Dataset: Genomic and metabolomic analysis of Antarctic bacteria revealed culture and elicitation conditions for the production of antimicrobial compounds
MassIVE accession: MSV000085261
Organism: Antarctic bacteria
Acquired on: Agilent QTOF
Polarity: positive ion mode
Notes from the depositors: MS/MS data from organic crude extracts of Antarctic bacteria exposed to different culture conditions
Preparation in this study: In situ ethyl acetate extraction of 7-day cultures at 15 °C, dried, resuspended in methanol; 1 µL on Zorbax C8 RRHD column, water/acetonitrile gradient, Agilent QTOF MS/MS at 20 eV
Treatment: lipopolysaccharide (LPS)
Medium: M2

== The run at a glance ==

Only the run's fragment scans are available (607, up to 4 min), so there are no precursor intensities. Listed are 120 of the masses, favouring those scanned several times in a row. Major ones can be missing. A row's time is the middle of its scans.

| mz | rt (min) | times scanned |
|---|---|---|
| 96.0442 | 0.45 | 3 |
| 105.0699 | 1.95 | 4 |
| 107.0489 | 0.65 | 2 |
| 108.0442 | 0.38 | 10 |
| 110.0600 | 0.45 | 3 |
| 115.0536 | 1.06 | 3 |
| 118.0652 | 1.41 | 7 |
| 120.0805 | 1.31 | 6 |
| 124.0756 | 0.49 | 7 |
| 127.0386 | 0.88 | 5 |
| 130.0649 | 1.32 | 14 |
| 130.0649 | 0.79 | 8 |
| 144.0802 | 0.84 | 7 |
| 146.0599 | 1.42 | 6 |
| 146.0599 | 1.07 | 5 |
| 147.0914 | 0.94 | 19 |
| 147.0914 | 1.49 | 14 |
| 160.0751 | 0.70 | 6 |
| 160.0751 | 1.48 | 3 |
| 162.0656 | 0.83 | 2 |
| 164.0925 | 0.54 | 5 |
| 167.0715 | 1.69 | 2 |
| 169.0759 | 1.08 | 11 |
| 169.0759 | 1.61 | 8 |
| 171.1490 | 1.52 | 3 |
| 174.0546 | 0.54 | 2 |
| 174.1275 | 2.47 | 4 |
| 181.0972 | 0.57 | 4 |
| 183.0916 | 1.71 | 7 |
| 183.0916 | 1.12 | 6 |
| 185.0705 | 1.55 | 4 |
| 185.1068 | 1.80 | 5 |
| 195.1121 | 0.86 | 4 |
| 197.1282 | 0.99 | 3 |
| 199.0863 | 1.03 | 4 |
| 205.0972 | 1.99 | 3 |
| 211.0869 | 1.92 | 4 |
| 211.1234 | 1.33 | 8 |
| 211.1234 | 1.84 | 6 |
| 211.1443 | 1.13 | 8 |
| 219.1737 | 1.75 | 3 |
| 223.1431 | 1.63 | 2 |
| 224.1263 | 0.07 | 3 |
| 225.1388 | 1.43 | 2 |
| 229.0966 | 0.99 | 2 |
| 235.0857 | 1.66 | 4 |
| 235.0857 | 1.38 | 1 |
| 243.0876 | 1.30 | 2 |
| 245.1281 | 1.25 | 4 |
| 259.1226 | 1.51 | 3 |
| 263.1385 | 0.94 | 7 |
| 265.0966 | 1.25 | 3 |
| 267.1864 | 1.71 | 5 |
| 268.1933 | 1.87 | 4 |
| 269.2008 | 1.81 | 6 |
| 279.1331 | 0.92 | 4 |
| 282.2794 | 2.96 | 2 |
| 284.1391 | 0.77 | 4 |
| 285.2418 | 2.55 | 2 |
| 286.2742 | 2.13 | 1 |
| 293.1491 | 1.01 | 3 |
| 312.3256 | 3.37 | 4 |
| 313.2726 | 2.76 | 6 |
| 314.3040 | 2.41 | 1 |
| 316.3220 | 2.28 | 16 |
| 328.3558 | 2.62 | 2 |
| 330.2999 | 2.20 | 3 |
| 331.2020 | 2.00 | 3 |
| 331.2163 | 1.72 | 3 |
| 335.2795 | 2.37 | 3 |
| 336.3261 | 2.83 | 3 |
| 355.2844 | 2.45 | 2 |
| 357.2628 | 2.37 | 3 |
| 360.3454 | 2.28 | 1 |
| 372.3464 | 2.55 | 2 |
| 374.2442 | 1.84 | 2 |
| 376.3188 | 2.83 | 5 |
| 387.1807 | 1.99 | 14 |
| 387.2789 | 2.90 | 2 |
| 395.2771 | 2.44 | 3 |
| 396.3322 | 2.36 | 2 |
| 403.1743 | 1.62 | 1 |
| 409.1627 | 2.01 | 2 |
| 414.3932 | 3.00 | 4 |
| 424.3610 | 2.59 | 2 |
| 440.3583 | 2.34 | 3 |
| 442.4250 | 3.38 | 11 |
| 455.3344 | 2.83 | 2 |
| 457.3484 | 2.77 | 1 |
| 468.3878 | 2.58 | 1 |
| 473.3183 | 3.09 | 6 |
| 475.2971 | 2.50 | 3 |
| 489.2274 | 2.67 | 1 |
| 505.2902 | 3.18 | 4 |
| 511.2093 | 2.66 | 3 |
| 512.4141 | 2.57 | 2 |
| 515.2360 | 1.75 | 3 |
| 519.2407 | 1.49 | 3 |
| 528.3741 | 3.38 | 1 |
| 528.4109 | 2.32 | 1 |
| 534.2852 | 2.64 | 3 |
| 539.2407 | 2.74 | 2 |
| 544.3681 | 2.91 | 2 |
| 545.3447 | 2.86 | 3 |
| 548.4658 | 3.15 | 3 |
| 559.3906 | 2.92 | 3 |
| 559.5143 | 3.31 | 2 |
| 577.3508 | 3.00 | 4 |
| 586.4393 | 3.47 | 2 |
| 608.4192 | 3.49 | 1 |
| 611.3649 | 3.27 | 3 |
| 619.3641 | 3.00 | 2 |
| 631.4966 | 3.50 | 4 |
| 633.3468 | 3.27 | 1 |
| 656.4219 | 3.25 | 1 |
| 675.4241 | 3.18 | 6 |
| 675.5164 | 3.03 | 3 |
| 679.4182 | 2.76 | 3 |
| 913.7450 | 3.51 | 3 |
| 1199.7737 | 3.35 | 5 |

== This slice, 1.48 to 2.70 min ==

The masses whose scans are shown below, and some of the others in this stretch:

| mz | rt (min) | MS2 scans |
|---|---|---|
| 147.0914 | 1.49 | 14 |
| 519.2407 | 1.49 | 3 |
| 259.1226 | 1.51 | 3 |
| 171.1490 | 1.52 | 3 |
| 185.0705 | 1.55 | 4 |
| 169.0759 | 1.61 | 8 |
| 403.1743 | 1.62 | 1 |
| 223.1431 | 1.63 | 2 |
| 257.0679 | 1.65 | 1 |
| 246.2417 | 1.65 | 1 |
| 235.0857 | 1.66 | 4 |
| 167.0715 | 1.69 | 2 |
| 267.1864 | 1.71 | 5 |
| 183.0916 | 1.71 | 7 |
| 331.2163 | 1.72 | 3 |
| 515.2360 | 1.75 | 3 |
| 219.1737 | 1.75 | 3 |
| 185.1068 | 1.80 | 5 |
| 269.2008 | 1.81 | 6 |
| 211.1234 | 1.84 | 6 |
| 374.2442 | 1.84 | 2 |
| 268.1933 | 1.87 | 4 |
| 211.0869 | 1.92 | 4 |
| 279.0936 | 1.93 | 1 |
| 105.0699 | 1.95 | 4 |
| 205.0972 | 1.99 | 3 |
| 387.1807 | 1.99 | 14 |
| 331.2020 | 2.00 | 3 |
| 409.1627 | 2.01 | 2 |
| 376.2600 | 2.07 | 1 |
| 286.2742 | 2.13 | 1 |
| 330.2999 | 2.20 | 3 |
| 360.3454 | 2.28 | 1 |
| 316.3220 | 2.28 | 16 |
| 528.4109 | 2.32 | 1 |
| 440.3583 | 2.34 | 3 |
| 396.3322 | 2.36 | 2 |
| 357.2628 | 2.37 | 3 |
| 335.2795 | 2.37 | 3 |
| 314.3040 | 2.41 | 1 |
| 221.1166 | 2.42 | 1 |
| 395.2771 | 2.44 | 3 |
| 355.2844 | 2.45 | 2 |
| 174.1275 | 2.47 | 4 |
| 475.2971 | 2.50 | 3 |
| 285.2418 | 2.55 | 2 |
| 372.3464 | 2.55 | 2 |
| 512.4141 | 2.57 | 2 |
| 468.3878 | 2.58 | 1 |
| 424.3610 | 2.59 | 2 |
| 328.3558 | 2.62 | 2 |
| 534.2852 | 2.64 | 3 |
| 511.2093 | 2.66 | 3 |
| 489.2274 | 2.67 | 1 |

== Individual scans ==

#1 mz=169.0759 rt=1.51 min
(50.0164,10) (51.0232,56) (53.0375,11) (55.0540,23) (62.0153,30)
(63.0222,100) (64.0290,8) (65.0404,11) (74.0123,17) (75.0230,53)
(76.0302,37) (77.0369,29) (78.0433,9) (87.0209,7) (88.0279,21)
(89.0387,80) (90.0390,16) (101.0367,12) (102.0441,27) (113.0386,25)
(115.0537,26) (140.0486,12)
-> [M+H]+ of C11H8N2; best candidate, uncertain: Norharman, c1ccc2c(c1)[nH]c1cnccc12. Confidence 0.51.
Peak assignments: m/z 140.0486 C10H6N+ (loss of CH3N); m/z 115.0537 C9H7+ (loss of C2H2N2); m/z 113.0386 C9H5+ (loss of C2H4N2); m/z 101.0367 C8H5+ (loss of C3H4N2); m/z 89.0387 C7H5+ (loss of C4H4N2); m/z 77.0369 C6H5+ (loss of C5H4N2); m/z 63.0222 C5H3+ (loss of C6H6N2); m/z 53.0375 C4H5+ (loss of C7H4N2); m/z 51.0232 C4H3+ (loss of C7H6N2)
Possible structures for C11H8N2 [M+H]+ (probability): 0.51 Norharman, c1ccc2c(c1)[nH]c1cnccc12; 0.04 C1=Cc2c[nH]c3cccc(c23)C=N1; 0.45 other

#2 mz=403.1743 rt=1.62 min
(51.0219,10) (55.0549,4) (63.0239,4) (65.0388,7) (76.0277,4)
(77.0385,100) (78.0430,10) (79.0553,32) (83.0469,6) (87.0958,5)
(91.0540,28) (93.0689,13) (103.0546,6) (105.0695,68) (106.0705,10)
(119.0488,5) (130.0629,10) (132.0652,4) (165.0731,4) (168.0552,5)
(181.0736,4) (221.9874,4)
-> Best ion formula, uncertain: C22H27O7+. Confidence 0.63.
Peak assignments: m/z 119.0488 C8H7O+; m/z 105.0695 C8H9+; m/z 103.0546 C8H7+; m/z 93.0689 C7H9+; m/z 91.0540 C7H7+; m/z 79.0553 C6H7+; m/z 77.0385 C6H5+; m/z 65.0388 C5H5+; m/z 55.0549 C4H7+; m/z 51.0219 C4H3+

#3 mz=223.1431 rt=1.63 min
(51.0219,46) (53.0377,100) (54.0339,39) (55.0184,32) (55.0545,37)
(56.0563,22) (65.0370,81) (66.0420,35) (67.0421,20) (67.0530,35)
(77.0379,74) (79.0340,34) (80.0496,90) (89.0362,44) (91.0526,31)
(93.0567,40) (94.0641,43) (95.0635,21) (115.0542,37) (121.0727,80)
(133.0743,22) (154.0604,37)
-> Best ion formula, uncertain: C12H19N2O2+. Confidence 0.75.
Peak assignments: m/z 133.0743 C8H9N2+ (loss of C4H10O2); m/z 115.0542 C9H7+; m/z 94.0641 C6H8N+ (loss of C6H11NO2); m/z 91.0526 C7H7+ (loss of C5H12N2O2); m/z 80.0496 C5H6N+ (loss of C7H13NO2); m/z 77.0379 C6H5+ (loss of C6H14N2O2); m/z 67.0530 C5H7+ (loss of C7H12N2O2); m/z 65.0370 C5H5+ (loss of C7H14N2O2); m/z 55.0545 C4H7+ (loss of C8H12N2O2); m/z 55.0184 C3H3O+ (loss of C9H16N2O); m/z 54.0339 C3H4N+ (loss of C9H15NO2); m/z 53.0377 C4H5+ (loss of C8H14N2O2); m/z 51.0219 C4H3+ (loss of C8H16N2O2)

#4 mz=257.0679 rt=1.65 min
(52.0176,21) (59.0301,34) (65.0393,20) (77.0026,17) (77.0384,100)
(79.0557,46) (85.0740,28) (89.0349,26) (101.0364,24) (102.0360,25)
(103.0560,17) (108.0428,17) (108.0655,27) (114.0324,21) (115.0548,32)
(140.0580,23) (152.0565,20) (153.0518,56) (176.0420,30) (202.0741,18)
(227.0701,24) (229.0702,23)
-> Composition C15H10N2NaO+; not identified further. Another ion of the same compound would help confirm this.

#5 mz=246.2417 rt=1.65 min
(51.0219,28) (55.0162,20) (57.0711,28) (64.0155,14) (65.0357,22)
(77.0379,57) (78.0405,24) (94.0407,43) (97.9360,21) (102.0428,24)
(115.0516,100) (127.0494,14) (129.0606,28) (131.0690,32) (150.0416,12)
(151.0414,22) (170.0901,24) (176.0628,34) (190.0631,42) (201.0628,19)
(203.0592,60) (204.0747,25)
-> Composition C14H32NO2+; not identified further. A better scan would help confirm this. Some main peaks are unassigned, so the spectrum may be mixed.

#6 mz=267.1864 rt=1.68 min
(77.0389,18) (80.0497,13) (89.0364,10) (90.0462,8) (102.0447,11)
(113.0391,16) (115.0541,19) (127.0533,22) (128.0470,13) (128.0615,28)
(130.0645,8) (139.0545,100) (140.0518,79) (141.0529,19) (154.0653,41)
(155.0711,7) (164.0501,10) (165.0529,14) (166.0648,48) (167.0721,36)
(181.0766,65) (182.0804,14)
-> Reads as calcium adduct ion (CaC14H29NO+). Confidence 0.55.

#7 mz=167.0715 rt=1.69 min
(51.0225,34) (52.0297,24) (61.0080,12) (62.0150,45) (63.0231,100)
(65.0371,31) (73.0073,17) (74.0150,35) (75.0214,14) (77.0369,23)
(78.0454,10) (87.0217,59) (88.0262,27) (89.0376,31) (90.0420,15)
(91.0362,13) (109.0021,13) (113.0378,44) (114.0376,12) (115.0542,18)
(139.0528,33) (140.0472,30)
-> Fragments with one fitting formula: 115.0542 C9H7+, 63.0231 C5H3+.

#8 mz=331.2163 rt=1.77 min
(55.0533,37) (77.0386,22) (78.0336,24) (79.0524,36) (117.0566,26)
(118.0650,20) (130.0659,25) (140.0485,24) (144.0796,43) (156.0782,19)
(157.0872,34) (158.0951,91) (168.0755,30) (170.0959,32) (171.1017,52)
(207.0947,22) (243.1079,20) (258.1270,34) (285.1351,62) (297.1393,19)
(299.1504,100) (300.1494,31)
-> Best ion formula, uncertain: C23H27N2+. Some main peaks are unassigned, so the spectrum may be mixed.

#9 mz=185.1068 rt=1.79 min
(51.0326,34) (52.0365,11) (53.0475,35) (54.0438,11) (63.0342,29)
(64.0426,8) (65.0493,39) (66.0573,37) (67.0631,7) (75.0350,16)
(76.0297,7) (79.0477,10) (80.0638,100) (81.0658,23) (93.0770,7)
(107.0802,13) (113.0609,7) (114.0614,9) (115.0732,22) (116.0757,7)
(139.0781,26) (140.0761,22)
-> Composition C12H13N2+; not identified further. A better scan would help confirm this. Some main peaks are unassigned, so the spectrum may be mixed.

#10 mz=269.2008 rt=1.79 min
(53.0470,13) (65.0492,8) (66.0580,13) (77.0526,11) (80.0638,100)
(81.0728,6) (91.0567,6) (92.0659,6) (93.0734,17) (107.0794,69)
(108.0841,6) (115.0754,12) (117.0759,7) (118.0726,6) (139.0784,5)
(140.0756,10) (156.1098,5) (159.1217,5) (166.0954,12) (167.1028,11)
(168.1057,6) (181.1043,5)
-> Composition C18H25N2+; not identified further. A better scan would help confirm this. Some main peaks are unassigned, so the spectrum may be mixed.

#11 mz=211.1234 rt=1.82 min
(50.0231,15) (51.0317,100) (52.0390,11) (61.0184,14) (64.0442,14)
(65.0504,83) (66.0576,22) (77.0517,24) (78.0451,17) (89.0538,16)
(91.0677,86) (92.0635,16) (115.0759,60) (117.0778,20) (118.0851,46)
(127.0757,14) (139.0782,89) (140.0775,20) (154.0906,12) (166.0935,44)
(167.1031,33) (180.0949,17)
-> Composition C14H15N2+; not identified further. A better scan would help confirm this. Some main peaks are unassigned, so the spectrum may be mixed.

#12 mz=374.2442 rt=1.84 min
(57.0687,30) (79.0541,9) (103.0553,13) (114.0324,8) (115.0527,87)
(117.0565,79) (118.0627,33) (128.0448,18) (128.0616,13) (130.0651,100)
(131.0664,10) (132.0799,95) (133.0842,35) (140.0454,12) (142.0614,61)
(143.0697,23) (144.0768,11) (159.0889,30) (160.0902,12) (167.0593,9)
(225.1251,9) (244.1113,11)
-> Fragments with one fitting formula: 130.0651 C9H8N+, 79.0541 C6H7+, 57.0687 C4H9+. Possible markers: 130.0651 (indole methylene).

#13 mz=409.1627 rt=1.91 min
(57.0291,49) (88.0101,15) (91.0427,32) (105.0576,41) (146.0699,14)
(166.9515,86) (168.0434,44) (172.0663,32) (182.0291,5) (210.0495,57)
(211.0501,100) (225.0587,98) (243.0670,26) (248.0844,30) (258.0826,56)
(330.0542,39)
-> Candidate ion formulas, none certain: C16H29N2O8S+ 0.09.

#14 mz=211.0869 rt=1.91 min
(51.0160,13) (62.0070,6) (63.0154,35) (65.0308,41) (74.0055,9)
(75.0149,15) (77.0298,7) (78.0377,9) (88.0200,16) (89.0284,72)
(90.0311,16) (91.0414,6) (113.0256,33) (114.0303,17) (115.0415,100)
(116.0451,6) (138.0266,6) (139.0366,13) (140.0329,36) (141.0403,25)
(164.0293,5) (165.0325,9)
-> Best ion formula, uncertain: C13H11N2O+. A better scan would help confirm this. Some main peaks are unassigned, so the spectrum may be mixed.

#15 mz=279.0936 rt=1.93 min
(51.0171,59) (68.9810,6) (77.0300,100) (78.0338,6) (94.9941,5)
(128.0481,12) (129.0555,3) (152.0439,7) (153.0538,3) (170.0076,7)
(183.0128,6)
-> Best ion formula, uncertain: C18H16OP+. A better scan would help confirm this. Some main peaks are unassigned, so the spectrum may be mixed.

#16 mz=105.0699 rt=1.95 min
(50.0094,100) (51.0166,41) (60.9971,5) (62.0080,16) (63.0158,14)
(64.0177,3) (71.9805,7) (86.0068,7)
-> Composition C8H9+; not identified further. Some main peaks are unassigned, so the spectrum may be mixed.

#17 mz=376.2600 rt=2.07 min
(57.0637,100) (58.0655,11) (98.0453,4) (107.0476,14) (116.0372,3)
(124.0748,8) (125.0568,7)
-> Best ion formula, uncertain: C21H34N3O3+. A better scan would help confirm this. Some main peaks are unassigned, so the spectrum may be mixed.

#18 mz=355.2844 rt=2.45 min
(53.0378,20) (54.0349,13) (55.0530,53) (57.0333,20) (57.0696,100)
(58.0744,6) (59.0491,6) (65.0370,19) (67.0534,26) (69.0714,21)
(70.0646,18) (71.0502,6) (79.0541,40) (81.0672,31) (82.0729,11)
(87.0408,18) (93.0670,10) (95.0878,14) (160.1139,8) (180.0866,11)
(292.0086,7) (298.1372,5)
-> Candidate ion formulas, none certain: C22H35N4+ 0.10. Fragments with one fitting formula: 79.0541 C6H7+, 71.0502 C4H7O+, 70.0646 C4H8N+, 59.0491 C3H7O+, 57.0696 C4H9+, 57.0333 C3H5O+, 55.0530 C4H7+, 54.0349 C3H4N+. Possible markers: 70.0646 (proline immonium).

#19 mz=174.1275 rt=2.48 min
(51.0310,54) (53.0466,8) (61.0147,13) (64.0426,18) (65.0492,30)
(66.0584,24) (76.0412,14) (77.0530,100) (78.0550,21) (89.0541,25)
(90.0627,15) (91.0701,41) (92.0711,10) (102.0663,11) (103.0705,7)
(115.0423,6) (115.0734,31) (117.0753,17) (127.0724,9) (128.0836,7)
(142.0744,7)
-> Composition C12H16N+; not identified further. A better scan would help confirm this. Some main peaks are unassigned, so the spectrum may be mixed.

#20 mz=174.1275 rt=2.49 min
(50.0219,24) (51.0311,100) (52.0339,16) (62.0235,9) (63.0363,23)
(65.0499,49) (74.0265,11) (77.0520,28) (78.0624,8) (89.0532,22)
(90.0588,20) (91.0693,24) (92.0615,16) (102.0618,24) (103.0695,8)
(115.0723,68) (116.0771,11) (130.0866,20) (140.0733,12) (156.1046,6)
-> Composition C12H16N+; not identified further. A better scan would help confirm this. Some main peaks are unassigned, so the spectrum may be mixed.

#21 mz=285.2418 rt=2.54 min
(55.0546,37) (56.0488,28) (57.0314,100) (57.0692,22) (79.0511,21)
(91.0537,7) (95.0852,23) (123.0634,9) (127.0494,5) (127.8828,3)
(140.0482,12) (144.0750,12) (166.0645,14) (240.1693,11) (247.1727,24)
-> Composition C17H33O3+; not identified further. A better scan would help confirm this. Some main peaks are unassigned, so the spectrum may be mixed.

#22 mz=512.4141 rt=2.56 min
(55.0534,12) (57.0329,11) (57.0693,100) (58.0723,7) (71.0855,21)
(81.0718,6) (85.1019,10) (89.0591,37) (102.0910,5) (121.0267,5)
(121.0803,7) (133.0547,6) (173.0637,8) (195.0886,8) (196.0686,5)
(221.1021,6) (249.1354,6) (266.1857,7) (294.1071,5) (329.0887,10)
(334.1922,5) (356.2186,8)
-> [M+NH4]+ of C26H54O8; probably Dodecylheptaglycol, CCCCCCCCCCCCOCCOCCOCCOCCOCCOCCOCCO or a near isomer. Confidence 0.71.
Peak assignments: m/z 221.1021 C9H17O6+; m/z 121.0267 C7H5O2+; m/z 89.0591 C4H9O2+; m/z 85.1019 C6H13+; m/z 71.0855 C5H11+; m/z 57.0693 C4H9+; m/z 57.0329 C3H5O+; m/z 55.0534 C4H7+

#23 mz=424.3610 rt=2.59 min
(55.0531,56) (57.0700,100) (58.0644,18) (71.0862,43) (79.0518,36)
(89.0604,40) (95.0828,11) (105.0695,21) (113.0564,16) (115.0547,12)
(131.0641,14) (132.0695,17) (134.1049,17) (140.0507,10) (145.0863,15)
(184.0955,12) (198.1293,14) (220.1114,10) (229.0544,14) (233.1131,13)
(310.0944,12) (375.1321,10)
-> [M+NH4]+ of C22H46O6; a weak lead is Laureth-5, CCCCCCCCCCCCOCCOCCOCCOCCOCCO or something close to it. Confidence 0.58.
Peak assignments: m/z 145.0863 C7H13O3+; m/z 115.0547 C9H7+; m/z 105.0695 C8H9+; m/z 71.0862 C5H11+; m/z 57.0700 C4H9+; m/z 55.0531 C4H7+
Possible structures for C22H46O6 [M+NH4]+ (probability): 0.43 Laureth-5, CCCCCCCCCCCCOCCOCCOCCOCCOCCO; 0.57 other

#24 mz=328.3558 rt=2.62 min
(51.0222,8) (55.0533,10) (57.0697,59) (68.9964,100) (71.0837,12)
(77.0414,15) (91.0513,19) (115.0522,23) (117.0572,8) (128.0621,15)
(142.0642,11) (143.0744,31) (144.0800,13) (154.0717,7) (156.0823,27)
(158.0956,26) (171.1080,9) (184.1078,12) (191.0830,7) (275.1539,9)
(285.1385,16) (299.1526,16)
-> Best ion formula, uncertain: C21H46NO+. This spectrum alone may not be enough to confirm it.

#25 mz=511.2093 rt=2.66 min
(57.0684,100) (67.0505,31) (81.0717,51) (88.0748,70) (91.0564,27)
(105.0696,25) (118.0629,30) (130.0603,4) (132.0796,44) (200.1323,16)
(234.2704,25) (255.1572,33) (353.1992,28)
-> Fragments with one fitting formula: 88.0748 C4H10NO+, 57.0684 C4H9+.

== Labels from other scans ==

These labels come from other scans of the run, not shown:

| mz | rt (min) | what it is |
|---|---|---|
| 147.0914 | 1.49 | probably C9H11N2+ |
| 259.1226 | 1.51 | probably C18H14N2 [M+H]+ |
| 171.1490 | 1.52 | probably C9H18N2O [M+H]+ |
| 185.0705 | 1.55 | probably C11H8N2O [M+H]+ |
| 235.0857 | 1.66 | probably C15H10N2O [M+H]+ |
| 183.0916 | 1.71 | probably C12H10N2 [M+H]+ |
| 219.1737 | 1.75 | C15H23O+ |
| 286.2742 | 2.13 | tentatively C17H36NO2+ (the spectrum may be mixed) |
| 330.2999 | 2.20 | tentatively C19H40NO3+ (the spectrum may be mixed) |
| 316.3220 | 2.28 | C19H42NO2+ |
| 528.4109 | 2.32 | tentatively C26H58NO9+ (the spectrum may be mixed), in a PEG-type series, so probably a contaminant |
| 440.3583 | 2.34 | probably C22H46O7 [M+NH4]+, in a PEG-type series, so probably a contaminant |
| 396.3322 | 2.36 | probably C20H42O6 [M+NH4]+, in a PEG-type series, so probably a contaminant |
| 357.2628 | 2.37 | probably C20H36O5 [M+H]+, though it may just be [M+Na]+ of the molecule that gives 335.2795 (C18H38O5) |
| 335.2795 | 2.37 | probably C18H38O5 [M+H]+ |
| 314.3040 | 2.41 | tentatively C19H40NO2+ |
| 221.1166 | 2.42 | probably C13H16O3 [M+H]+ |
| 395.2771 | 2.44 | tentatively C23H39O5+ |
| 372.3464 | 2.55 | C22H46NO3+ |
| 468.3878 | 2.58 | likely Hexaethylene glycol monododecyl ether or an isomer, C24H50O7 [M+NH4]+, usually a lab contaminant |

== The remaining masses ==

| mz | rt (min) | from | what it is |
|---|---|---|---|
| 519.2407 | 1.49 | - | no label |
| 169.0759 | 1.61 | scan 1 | tentatively Norharman, C11H8N2 [M+H]+ |
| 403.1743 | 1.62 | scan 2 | tentatively C22H27O7+ |
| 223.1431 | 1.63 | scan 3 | tentatively C12H19N2O2+ |
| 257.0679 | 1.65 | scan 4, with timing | probably [M+Na]+ of the molecule that gives 235.0857 (C15H10N2O) |
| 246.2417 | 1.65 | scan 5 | probably C14H32NO2+ (the spectrum may be mixed) |
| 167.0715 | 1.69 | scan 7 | no label |
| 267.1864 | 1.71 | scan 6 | probably a calcium adduct ion |
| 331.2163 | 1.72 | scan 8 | tentatively C23H27N2+ (the spectrum may be mixed) |
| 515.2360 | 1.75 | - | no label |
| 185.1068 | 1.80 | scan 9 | probably C12H13N2+ (the spectrum may be mixed) |
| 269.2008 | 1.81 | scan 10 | probably C18H25N2+ (the spectrum may be mixed) |
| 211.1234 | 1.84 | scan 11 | probably C14H15N2+ (the spectrum may be mixed) |
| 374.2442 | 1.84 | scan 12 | no label |
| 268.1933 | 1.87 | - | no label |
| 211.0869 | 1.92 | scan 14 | tentatively C13H11N2O+ (the spectrum may be mixed) |
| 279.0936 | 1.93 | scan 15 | tentatively C18H16OP+ (the spectrum may be mixed) |
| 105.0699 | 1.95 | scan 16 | probably C8H9+ (the spectrum may be mixed) |
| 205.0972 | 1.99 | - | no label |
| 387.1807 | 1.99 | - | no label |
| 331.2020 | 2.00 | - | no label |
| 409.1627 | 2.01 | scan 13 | no label |
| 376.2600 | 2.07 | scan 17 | tentatively C21H34N3O3+ (the spectrum may be mixed) |
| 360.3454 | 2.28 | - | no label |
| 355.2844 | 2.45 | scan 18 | no label |
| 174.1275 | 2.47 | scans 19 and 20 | probably C12H16N+ (the spectrum may be mixed) |
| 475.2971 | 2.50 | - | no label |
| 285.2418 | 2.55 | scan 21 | probably C17H33O3+ (the spectrum may be mixed) |
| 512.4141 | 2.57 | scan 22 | likely Dodecylheptaglycol or an isomer, C26H54O8 [M+NH4]+, usually a lab contaminant |
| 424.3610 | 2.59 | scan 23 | tentatively Laureth-5 or an isomer, C22H46O6 [M+NH4]+, usually a lab contaminant |
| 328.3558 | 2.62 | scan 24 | tentatively C21H46NO+ |
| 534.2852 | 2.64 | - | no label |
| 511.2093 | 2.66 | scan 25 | no label |
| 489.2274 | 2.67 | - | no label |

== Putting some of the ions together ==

- At 1.66 min, 2 masses probably come from one molecule, C15H10N2O: 235.0857 [M+H]+ and 257.0679 [M+Na]+.